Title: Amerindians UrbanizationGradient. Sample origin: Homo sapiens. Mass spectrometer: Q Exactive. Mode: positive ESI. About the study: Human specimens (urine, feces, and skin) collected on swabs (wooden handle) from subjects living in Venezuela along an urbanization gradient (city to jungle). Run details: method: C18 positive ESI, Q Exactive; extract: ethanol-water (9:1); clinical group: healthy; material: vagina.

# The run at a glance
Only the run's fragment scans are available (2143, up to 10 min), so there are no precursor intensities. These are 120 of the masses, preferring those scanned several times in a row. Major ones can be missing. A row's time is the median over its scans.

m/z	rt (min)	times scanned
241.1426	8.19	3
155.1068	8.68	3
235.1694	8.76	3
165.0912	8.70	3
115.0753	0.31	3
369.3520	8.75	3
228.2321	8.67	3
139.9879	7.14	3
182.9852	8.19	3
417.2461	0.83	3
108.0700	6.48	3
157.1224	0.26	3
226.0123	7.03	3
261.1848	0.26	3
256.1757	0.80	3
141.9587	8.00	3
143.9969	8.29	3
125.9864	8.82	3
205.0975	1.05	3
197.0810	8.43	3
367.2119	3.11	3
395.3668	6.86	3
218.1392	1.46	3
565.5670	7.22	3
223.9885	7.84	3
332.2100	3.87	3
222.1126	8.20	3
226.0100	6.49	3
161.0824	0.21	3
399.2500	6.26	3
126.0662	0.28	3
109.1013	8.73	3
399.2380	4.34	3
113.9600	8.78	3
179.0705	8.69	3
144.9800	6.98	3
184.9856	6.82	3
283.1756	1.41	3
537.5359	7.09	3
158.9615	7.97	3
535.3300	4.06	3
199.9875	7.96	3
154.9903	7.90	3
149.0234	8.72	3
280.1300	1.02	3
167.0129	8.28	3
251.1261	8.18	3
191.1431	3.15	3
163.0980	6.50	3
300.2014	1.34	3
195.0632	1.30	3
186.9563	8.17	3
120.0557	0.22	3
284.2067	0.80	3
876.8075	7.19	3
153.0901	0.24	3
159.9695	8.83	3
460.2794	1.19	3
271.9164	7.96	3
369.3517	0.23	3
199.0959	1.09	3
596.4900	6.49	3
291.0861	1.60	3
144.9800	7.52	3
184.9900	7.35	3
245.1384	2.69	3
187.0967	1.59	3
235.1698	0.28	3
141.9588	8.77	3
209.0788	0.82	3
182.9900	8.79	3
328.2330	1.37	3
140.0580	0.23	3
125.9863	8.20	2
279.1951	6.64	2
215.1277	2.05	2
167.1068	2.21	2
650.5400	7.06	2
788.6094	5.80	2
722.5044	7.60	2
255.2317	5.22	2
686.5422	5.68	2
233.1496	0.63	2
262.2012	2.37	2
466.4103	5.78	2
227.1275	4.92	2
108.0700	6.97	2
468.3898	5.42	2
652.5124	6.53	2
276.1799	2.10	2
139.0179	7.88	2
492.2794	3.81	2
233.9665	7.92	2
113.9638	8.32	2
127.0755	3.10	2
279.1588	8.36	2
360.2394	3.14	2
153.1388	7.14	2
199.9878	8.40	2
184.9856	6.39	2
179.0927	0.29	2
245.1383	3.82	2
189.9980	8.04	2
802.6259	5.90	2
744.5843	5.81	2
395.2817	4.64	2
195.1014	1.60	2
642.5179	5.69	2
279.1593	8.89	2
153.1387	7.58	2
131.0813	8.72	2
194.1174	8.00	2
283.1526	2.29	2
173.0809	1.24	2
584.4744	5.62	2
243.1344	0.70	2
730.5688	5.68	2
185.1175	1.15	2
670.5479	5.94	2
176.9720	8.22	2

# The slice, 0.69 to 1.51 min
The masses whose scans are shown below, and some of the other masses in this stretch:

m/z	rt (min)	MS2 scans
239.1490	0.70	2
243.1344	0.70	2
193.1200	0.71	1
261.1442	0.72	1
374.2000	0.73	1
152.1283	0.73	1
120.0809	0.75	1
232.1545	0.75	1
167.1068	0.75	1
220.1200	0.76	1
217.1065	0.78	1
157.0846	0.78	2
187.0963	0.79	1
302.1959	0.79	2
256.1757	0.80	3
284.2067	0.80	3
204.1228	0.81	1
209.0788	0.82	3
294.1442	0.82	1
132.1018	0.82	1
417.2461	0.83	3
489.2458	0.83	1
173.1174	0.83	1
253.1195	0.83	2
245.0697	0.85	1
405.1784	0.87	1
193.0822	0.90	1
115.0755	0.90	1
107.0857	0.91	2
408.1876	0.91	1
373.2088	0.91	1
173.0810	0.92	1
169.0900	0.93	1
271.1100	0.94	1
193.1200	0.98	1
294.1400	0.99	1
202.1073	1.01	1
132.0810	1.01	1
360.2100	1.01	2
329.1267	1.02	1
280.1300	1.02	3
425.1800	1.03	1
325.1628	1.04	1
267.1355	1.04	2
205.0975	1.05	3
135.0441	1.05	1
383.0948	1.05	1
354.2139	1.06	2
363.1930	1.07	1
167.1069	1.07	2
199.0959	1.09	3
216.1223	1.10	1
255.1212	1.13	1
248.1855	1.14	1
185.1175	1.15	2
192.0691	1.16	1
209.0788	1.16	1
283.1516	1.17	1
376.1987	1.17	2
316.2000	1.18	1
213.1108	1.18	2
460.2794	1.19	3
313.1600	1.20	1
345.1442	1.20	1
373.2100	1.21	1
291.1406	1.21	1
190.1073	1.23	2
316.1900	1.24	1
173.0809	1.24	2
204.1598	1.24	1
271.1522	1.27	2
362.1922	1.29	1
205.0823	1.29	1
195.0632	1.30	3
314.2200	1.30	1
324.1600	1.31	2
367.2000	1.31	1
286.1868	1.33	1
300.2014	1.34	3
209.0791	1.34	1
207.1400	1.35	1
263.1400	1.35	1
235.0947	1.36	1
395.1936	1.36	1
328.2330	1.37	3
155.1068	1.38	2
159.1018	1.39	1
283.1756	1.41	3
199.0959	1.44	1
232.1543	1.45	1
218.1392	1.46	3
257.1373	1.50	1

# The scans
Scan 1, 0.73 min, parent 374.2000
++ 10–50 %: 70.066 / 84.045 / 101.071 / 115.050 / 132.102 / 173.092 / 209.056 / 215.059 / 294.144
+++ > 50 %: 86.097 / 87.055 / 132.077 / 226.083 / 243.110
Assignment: Small ions: 115.050 C4H7N2O2+, 101.071 C4H9N2O+, 87.055 C3H7N2O+, 86.097 C5H12N+, 84.045 C4H6NO+, 70.066 C4H8N+.

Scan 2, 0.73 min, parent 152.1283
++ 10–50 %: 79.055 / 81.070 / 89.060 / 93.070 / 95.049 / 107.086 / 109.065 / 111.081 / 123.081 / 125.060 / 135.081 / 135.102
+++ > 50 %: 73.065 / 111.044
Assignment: Tentatively 2-(2-Ethoxyethoxy)ethanol, CCOCCOCCO (C6H14O3, [M+NH4]+). Some main peaks are unassigned, so the spectrum may be mixed.

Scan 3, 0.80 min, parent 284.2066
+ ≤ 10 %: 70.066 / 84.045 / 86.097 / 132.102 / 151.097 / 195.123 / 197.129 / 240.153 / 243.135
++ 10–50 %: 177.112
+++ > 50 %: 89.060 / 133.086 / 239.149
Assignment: Tentatively 3,6,9,12,15-Pentaoxaheptadecan-1-ol, CCOCCOCCOCCOCCOCCO (C12H26O6, [M+NH4]+). (p = 0.54). Likely class: Organooxygen compounds.
Assigned peaks:
m/z 239.149 C10H23O6+
m/z 195.123 C8H19O5+
m/z 151.097 C6H15O4+
m/z 133.086 C6H13O3+
m/z 89.060 C4H9O2+
Chance of each structure for C12H26O6 [M+NH4]+:
3,6,9,12,15-Pentaoxaheptadecan-1-ol, CCOCCOCCOCCOCCOCCO (54%)
none of these (46%)

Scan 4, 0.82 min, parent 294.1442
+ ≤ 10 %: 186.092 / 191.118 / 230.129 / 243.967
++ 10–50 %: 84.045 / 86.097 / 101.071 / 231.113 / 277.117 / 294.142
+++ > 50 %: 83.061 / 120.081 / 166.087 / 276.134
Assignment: [M+H]+ of C14H19N3O4; a weak lead is Gln-Phe, NC(=O)CCC(N)C(=O)NC(Cc1ccccc1)C(=O)O or something close to it. (p = 0.68). Likely class: Carboxylic acids and derivatives.
Assigned peaks:
m/z 294.142 precursor
m/z 277.117 C14H17N2O4+
m/z 276.134 C14H18N3O3+
m/z 231.113 C13H15N2O2+
m/z 230.129 C13H16N3O+
m/z 191.118 C11H15N2O+
m/z 186.092 C12H12NO+
m/z 166.087 C9H12NO2+
m/z 120.081 C8H10N+
m/z 101.071 C4H9N2O+
m/z 86.097 C5H12N+
m/z 84.045 C4H6NO+
m/z 83.061 C4H7N2+

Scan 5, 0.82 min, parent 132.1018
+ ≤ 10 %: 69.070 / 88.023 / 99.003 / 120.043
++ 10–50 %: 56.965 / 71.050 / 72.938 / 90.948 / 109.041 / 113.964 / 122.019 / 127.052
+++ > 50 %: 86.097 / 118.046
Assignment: Ion C6H14NO2+, likely [M+H]+ of C6H13NO2; structure open. Some main peaks are unassigned, so the spectrum may be mixed.

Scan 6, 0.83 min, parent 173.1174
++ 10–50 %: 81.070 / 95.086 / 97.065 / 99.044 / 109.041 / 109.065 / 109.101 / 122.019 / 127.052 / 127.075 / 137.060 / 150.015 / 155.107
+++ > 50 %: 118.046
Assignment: Ion C9H17O3+, likely [M+H]+ of C9H16O3; structure open. Some main peaks are unassigned, so the spectrum may be mixed.

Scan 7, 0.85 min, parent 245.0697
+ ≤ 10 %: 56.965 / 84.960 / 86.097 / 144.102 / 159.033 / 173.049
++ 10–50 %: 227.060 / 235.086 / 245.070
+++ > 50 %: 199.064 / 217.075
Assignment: Reads as metal adduct ion. (p = 0.85)

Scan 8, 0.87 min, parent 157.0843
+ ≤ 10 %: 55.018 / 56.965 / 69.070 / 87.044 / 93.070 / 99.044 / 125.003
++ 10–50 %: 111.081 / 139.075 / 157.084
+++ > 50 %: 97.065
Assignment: Appears at about the same time as scan 2, and together they fit one molecule, C6H14O3, as [M+NH4]+ there and [M+Na]+ here. That would make the ion C6H14NaO3+.
Assigned peaks:
m/z 157.084 precursor
m/z 97.065 C6H9O+
m/z 87.044 C4H7O2+
m/z 69.070 C5H9+
m/z 55.018 C3H3O+

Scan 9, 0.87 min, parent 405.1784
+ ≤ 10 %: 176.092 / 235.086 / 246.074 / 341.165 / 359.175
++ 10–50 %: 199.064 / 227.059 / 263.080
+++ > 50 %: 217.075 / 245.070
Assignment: Candidate ion formulas, none certain: C17H30N2O7P+ 0.14.

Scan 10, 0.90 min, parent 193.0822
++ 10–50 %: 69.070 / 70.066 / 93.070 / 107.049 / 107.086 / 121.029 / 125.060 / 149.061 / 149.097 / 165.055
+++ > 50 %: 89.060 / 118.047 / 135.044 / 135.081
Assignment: Small ions: 107.086 C8H11+, 93.070 C7H9+, 89.060 C4H9O2+, 69.070 C5H9+.

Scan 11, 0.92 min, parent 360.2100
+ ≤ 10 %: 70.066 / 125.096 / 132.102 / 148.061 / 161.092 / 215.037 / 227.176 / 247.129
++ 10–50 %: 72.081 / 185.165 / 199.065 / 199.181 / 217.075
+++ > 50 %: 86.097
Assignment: Small ions: 161.092 C6H13N2O3+, 86.097 C5H12N+, 72.081 C4H10N+, 70.066 C4H8N+.

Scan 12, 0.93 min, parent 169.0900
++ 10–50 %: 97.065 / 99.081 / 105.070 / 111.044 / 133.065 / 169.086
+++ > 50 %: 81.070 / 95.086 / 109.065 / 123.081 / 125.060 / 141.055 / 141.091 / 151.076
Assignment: No annotation.

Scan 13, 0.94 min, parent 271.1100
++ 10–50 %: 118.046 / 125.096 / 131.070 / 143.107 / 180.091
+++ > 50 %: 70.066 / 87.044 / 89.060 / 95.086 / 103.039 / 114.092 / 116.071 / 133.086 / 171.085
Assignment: Small ions: 143.107 C8H15O2+, 116.071 C5H10NO2+, 114.092 C6H12NO+, 103.039 C4H7O3+, 95.086 C7H11+, 89.060 C4H9O2+, 87.044 C4H7O2+, 70.066 C4H8N+.

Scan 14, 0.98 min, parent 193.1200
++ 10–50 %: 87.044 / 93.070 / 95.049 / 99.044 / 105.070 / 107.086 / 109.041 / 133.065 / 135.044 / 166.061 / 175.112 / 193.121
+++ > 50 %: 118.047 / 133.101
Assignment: Small ions: 87.044 C4H7O2+.

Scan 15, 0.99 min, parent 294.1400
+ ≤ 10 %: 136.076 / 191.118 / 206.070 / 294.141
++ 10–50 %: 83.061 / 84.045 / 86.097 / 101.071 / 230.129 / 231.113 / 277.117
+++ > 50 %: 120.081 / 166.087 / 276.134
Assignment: Small ions: 101.071 C4H9N2O+, 86.097 C5H12N+, 84.045 C4H6NO+, 83.061 C4H7N2+.

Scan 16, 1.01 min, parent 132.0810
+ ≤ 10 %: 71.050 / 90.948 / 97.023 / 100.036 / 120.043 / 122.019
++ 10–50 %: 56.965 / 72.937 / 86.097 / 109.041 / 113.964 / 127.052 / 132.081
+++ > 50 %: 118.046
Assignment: Ion formula probably C9H10N+. This scan alone may not settle the call. Some main peaks are unassigned, so the spectrum may be mixed.

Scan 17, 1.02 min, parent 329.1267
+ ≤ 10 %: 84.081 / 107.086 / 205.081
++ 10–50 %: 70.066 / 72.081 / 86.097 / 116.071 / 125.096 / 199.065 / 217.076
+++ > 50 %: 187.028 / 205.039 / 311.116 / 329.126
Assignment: Precursor loses H2O to 311.116. Small ions: 116.071 C5H10NO2+, 107.086 C8H11+, 86.097 C5H12N+, 84.081 C5H10N+, 72.081 C4H10N+, 70.066 C4H8N+.

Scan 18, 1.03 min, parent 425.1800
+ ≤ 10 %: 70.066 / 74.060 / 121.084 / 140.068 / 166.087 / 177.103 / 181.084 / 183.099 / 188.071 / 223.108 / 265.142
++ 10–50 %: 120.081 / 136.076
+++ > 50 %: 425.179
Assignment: Small ions: 120.081 C8H10N+, 74.060 C3H8NO+, 70.066 C4H8N+.

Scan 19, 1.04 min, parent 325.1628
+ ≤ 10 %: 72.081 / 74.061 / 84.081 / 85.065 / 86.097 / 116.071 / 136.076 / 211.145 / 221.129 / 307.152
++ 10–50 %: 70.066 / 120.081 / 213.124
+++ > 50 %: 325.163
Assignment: Candidate ion formulas, none certain: C12H25N2O8+ 0.11. Precursor loses H2O to 307.152. Small ions: 136.076 C8H10NO+, 120.081 C8H10N+, 116.071 C5H10NO2+, 86.097 C5H12N+, 84.081 C5H10N+, 74.061 C3H8NO+, 72.081 C4H10N+, 70.066 C4H8N+.

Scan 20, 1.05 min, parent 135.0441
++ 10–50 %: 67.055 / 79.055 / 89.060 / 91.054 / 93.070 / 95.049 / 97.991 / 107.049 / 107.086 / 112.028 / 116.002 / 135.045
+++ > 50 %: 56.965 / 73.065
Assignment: Ion formula probably C8H7O2+. Some main peaks are unassigned, so the spectrum may be mixed.

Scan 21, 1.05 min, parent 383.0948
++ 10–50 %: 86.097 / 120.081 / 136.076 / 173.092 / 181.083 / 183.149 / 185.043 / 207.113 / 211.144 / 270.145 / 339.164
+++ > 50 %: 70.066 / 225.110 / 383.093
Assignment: Small ions: 120.081 C8H10N+, 86.097 C5H12N+, 70.066 C4H8N+.

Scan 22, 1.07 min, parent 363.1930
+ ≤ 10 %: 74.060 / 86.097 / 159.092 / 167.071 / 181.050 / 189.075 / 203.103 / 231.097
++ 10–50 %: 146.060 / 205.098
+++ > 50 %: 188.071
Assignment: Ion formula probably C19H27N2O5+. (p = 0.73).
Assigned peaks:
m/z 231.097 C9H15N2O5+
m/z 205.098 C11H13N2O2+
m/z 203.103 C8H15N2O4+
m/z 188.071 C11H10NO2+
m/z 181.050 C9H9O4+
m/z 167.071 C9H11O3+
m/z 159.092 C10H11N2+
m/z 146.060 C9H8NO+
m/z 86.097 C5H12N+
m/z 74.060 C3H8NO+

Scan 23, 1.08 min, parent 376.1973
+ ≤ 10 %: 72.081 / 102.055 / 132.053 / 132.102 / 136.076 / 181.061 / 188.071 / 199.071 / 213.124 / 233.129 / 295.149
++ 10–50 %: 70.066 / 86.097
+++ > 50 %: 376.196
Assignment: Small ions: 102.055 C4H8NO2+, 86.097 C5H12N+, 72.081 C4H10N+, 70.066 C4H8N+.

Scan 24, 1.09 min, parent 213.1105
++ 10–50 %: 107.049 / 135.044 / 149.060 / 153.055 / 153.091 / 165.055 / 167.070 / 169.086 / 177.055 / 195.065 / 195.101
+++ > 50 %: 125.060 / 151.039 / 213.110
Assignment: Ion formula probably C9H18NaO4+. The call may need more than this one scan.

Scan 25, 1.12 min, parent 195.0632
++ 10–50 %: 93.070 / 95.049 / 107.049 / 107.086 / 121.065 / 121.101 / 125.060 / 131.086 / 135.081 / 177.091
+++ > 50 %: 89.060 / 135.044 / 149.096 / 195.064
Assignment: Ion formula probably C8H12NaO4+. This scan alone may not settle the call. (p = 0.77).
Assigned peaks:
m/z 195.064 precursor
m/z 135.044 C8H7O2+
m/z 125.060 C7H9O2+
m/z 121.065 C8H9O+
m/z 107.049 C7H7O+
m/z 95.049 C6H7O+
m/z 93.070 C7H9+
m/z 89.060 C4H9O2+

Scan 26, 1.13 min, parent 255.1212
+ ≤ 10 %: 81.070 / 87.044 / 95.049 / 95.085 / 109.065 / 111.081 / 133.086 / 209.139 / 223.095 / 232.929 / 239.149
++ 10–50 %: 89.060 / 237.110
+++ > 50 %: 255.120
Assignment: Ion C11H20NaO5+, likely [M+Na]+ of C11H20O5; structure open. (p = 0.74).
Assigned peaks:
m/z 255.120 precursor
m/z 237.110 C11H18NaO4+
m/z 223.095 C10H16NaO4+
m/z 133.086 C6H13O3+
m/z 111.081 C7H11O+
m/z 109.065 C7H9O+
m/z 95.085 C7H11+
m/z 95.049 C6H7O+
m/z 89.060 C4H9O2+
m/z 87.044 C4H7O2+
m/z 81.070 C6H9+

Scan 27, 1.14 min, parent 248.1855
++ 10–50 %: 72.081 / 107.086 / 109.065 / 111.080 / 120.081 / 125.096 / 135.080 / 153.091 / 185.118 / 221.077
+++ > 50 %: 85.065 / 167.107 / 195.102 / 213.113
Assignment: Ion formula C12H26NO4+; adduct and structure open. (p = 0.98).
Assigned peaks:
m/z 185.118 C10H17O3+
m/z 167.107 C10H15O2+
m/z 153.091 C9H13O2+
m/z 135.080 C9H11O+
m/z 111.080 C7H11O+
m/z 109.065 C7H9O+
m/z 107.086 C8H11+
m/z 85.065 C5H9O+

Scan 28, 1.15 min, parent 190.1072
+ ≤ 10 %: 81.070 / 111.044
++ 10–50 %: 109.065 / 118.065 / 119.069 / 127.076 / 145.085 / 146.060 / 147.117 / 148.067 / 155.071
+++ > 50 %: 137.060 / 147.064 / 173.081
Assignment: Ion C8H16NO4+, likely [M+NH4]+ of C8H12O4; structure open.

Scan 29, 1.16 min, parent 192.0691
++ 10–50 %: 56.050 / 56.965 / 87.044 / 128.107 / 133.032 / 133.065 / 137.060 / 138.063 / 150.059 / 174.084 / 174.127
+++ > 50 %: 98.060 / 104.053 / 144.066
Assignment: Likely N-acetyl-dl-methionine, CSCCC(NC(C)=O)C(=O)O (C7H13NO3S, [M+H]+). (p = 0.77).
Assigned peaks:
m/z 150.059 C5H12NO2S+
m/z 144.066 C6H10NO3+
m/z 133.032 C5H9O2S+ from *C(CCSC)C(=O)O
m/z 128.107 C7H14NO+
m/z 104.053 C4H10NS+
m/z 98.060 C5H8NO+
m/z 87.044 C4H7O2+
m/z 56.050 C3H6N+
Chance of each structure for C7H13NO3S [M+H]+:
N-acetyl-dl-methionine, CSCCC(NC(C)=O)C(=O)O (77%)
none of these (23%)

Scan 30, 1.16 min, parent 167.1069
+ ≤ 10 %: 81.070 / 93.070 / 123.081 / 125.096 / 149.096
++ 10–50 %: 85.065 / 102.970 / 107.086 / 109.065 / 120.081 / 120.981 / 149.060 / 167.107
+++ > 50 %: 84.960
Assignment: Precursor loses C2H4O2 to 107.086. Small ions: 120.081 C8H10N+, 107.086 C8H11+, 93.070 C7H9+, 81.070 C6H9+.

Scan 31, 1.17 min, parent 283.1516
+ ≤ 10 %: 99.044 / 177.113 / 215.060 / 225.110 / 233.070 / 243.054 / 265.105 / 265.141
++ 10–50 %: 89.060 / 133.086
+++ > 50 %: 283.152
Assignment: Ion formula probably C13H24NaO5+. (p = 0.63).
Assigned peaks:
m/z 283.152 precursor
m/z 265.141 C13H22NaO4+
m/z 225.110 C10H18NaO4+
m/z 177.113 C8H17O4+
m/z 133.086 C6H13O3+
m/z 99.044 C5H7O2+
m/z 89.060 C4H9O2+

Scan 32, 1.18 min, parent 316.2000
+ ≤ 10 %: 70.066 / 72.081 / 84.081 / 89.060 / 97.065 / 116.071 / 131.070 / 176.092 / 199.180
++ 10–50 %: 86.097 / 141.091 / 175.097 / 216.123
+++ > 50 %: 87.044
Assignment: Small ions: 116.071 C5H10NO2+, 97.065 C6H9O+, 89.060 C4H9O2+, 87.044 C4H7O2+, 86.097 C5H12N+, 70.066 C4H8N+.

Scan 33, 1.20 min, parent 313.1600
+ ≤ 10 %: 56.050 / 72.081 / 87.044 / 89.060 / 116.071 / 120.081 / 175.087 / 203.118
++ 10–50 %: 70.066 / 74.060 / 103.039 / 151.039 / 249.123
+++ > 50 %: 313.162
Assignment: Candidate ion formulas, none certain: C15H25N2O3S+ 0.39. Small ions: 116.071 C5H10NO2+, 103.039 C4H7O3+, 89.060 C4H9O2+, 87.044 C4H7O2+, 74.060 C3H8NO+, 72.081 C4H10N+, 70.066 C4H8N+, 56.050 C3H6N+.

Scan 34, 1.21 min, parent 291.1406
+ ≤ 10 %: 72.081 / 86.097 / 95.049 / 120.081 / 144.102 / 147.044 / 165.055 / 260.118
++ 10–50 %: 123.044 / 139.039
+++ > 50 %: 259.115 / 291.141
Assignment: Precursor loses CH4O to 259.115.

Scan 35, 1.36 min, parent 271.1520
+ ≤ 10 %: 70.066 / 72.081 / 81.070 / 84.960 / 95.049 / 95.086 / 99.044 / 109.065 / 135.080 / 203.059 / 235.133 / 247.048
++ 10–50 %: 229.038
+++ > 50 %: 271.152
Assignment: Small ions: 95.086 C7H11+, 81.070 C6H9+, 72.081 C4H10N+, 70.066 C4H8N+.

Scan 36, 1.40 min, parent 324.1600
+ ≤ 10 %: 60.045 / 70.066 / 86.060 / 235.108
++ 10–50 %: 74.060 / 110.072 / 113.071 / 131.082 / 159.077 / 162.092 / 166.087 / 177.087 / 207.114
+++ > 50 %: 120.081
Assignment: Small ions: 131.082 C5H11N2O2+, 120.081 C8H10N+, 113.071 C5H9N2O+, 86.060 C4H8NO+, 74.060 C3H8NO+, 70.066 C4H8N+, 60.045 C2H6NO+.

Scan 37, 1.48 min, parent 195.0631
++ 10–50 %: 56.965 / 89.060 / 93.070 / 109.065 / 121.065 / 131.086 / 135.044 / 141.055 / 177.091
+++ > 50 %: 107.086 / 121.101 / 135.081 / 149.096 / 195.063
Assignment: This mass peaks at the same time as that of scan 28, and together they fit one molecule, C8H12O4, as [M+NH4]+ there and [M+Na]+ here. From this scan alone: Small ions: 109.065 C7H9O+, 93.070 C7H9+, 89.060 C4H9O2+.

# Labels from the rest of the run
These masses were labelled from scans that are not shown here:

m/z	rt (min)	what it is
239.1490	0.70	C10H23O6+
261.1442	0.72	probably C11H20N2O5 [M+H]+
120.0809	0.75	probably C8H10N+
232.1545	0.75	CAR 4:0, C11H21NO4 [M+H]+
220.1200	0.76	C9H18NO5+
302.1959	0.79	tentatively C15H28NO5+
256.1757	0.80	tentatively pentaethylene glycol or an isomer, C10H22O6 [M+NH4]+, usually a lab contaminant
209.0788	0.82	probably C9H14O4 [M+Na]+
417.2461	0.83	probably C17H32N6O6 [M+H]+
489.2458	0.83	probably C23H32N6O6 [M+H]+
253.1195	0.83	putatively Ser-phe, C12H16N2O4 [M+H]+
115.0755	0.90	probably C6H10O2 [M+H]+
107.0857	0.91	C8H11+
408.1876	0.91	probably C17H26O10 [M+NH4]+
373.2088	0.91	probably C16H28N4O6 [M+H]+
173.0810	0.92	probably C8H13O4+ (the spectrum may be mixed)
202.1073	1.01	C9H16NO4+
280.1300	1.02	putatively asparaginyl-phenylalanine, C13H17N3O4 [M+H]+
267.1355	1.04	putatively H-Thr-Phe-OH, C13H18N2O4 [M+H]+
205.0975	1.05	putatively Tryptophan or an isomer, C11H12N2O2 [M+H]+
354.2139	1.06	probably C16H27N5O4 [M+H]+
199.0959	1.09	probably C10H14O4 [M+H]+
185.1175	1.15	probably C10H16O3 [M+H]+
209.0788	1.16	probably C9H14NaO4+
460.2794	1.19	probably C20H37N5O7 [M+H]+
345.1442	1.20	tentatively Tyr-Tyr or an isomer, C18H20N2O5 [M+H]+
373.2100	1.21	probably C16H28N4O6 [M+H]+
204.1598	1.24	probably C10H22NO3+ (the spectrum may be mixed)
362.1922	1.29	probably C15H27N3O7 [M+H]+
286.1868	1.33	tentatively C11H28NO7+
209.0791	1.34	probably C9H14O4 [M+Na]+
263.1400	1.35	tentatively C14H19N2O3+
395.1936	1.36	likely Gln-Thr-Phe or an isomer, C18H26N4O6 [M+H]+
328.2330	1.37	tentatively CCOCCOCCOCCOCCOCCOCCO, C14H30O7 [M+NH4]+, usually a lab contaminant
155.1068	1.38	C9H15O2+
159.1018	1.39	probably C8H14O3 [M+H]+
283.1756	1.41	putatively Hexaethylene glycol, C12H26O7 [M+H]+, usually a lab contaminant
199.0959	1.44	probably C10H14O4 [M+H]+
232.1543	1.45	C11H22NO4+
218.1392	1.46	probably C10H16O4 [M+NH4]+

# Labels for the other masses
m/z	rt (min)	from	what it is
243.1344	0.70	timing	probably [M+H-H2O]+ of the molecule that gives 261.1442 (C11H20N2O5)
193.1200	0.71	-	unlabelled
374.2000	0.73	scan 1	unlabelled
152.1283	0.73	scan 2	tentatively 2-(2-Ethoxyethoxy)ethanol, C6H14O3 [M+NH4]+ (the spectrum may be mixed), usually a lab contaminant
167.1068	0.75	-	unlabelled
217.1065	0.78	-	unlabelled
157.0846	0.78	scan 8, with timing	probably [M+Na]+ of the molecule that gives 152.1283 (tentatively 2-(2-Ethoxyethoxy)ethanol), usually a lab contaminant
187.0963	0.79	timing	probably [M+H]+ of the molecule that gives 209.0788 (C9H14O4)
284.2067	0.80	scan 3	tentatively 3,6,9,12,15-Pentaoxaheptadecan-1-ol, C12H26O6 [M+NH4]+, usually a lab contaminant
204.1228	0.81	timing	probably [M+NH4]+ of the molecule that gives 209.0788 (C9H14O4)
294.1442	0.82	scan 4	tentatively Gln-Phe or an isomer, C14H19N3O4 [M+H]+
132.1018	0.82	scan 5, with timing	probably [M+NH4]+ of the molecule that gives 115.0755 (C6H10O2)
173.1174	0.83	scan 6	probably C9H16O3 [M+H]+ (the spectrum may be mixed)
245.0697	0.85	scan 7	probably a metal adduct ion
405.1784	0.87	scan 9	unlabelled
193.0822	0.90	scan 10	unlabelled
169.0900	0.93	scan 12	unlabelled
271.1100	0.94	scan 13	unlabelled
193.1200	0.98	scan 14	unlabelled
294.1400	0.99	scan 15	unlabelled
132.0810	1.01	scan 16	tentatively C9H10N+ (the spectrum may be mixed)
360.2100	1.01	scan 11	unlabelled
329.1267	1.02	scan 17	unlabelled
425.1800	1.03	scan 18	unlabelled
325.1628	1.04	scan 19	unlabelled
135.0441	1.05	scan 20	tentatively C8H7O2+ (the spectrum may be mixed)
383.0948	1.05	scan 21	unlabelled
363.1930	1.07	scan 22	tentatively C19H27N2O5+
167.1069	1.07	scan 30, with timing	probably [M+H-H2O]+ of the molecule that gives 185.1175 (C10H16O3)
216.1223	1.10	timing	probably [M+NH4]+ of the molecule that gives 199.0959 (C10H14O4)
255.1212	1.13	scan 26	probably C11H20O5 [M+Na]+
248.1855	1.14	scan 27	C12H26NO4+
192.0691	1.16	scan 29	likely N-acetyl-dl-methionine, C7H13NO3S [M+H]+
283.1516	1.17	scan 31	tentatively C13H24NaO5+
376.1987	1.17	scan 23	unlabelled
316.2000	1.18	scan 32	unlabelled
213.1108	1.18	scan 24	tentatively C9H18NaO4+
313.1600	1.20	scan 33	unlabelled
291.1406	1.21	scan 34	unlabelled
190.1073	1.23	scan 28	probably C8H12O4 [M+NH4]+
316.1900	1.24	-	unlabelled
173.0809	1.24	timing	probably [M+H]+ of the molecule that gives 190.1073 (C8H12O4)
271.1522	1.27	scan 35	unlabelled
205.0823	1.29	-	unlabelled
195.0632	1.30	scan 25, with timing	probably [M+Na]+ of the molecule that gives 190.1073 (C8H12O4)
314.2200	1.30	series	probably an ethoxylated polymer, one of a series 44.026 Da apart in neutral mass
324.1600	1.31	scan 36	unlabelled
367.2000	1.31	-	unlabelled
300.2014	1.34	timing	probably [M+NH4]+ of the molecule that gives 283.1756 (putatively Hexaethylene glycol), usually a lab contaminant
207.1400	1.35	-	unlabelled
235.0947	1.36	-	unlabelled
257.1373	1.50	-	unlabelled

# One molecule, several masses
- At 0.72 min, 2 masses probably come from one molecule, C11H20N2O5: 261.1442 [M+H]+ and 243.1344 [M+H-H2O]+.
- At 0.73 min, 2 masses probably come from one molecule, tentatively 2-(2-Ethoxyethoxy)ethanol (C6H14O3), usually a lab contaminant: 152.1283 [M+NH4]+ and 157.0846 [M+Na]+.
- At 0.82 min, 3 masses probably come from one molecule, C9H14O4: 209.0788 [M+Na]+, 187.0963 [M+H]+ and 204.1228 [M+NH4]+.
- At 0.90 min, 2 masses probably come from one molecule, C6H10O2: 115.0755 [M+H]+ and 132.1018 [M+NH4]+.
- At 1.09 min, 2 masses probably come from one molecule, C10H14O4: 199.0959 [M+H]+ and 216.1223 [M+NH4]+.
- At 1.15 min, 2 masses probably come from one molecule, C10H16O3: 185.1175 [M+H]+ and 167.1069 [M+H-H2O]+.
- At 1.23 min, 3 masses probably come from one molecule, C8H12O4: 190.1073 [M+NH4]+, 173.0809 [M+H]+ and 195.0632 [M+Na]+.
- At 1.41 min, 2 masses probably come from one molecule, putatively Hexaethylene glycol (C12H26O7), usually a lab contaminant: 283.1756 [M+H]+ and 300.2014 [M+NH4]+.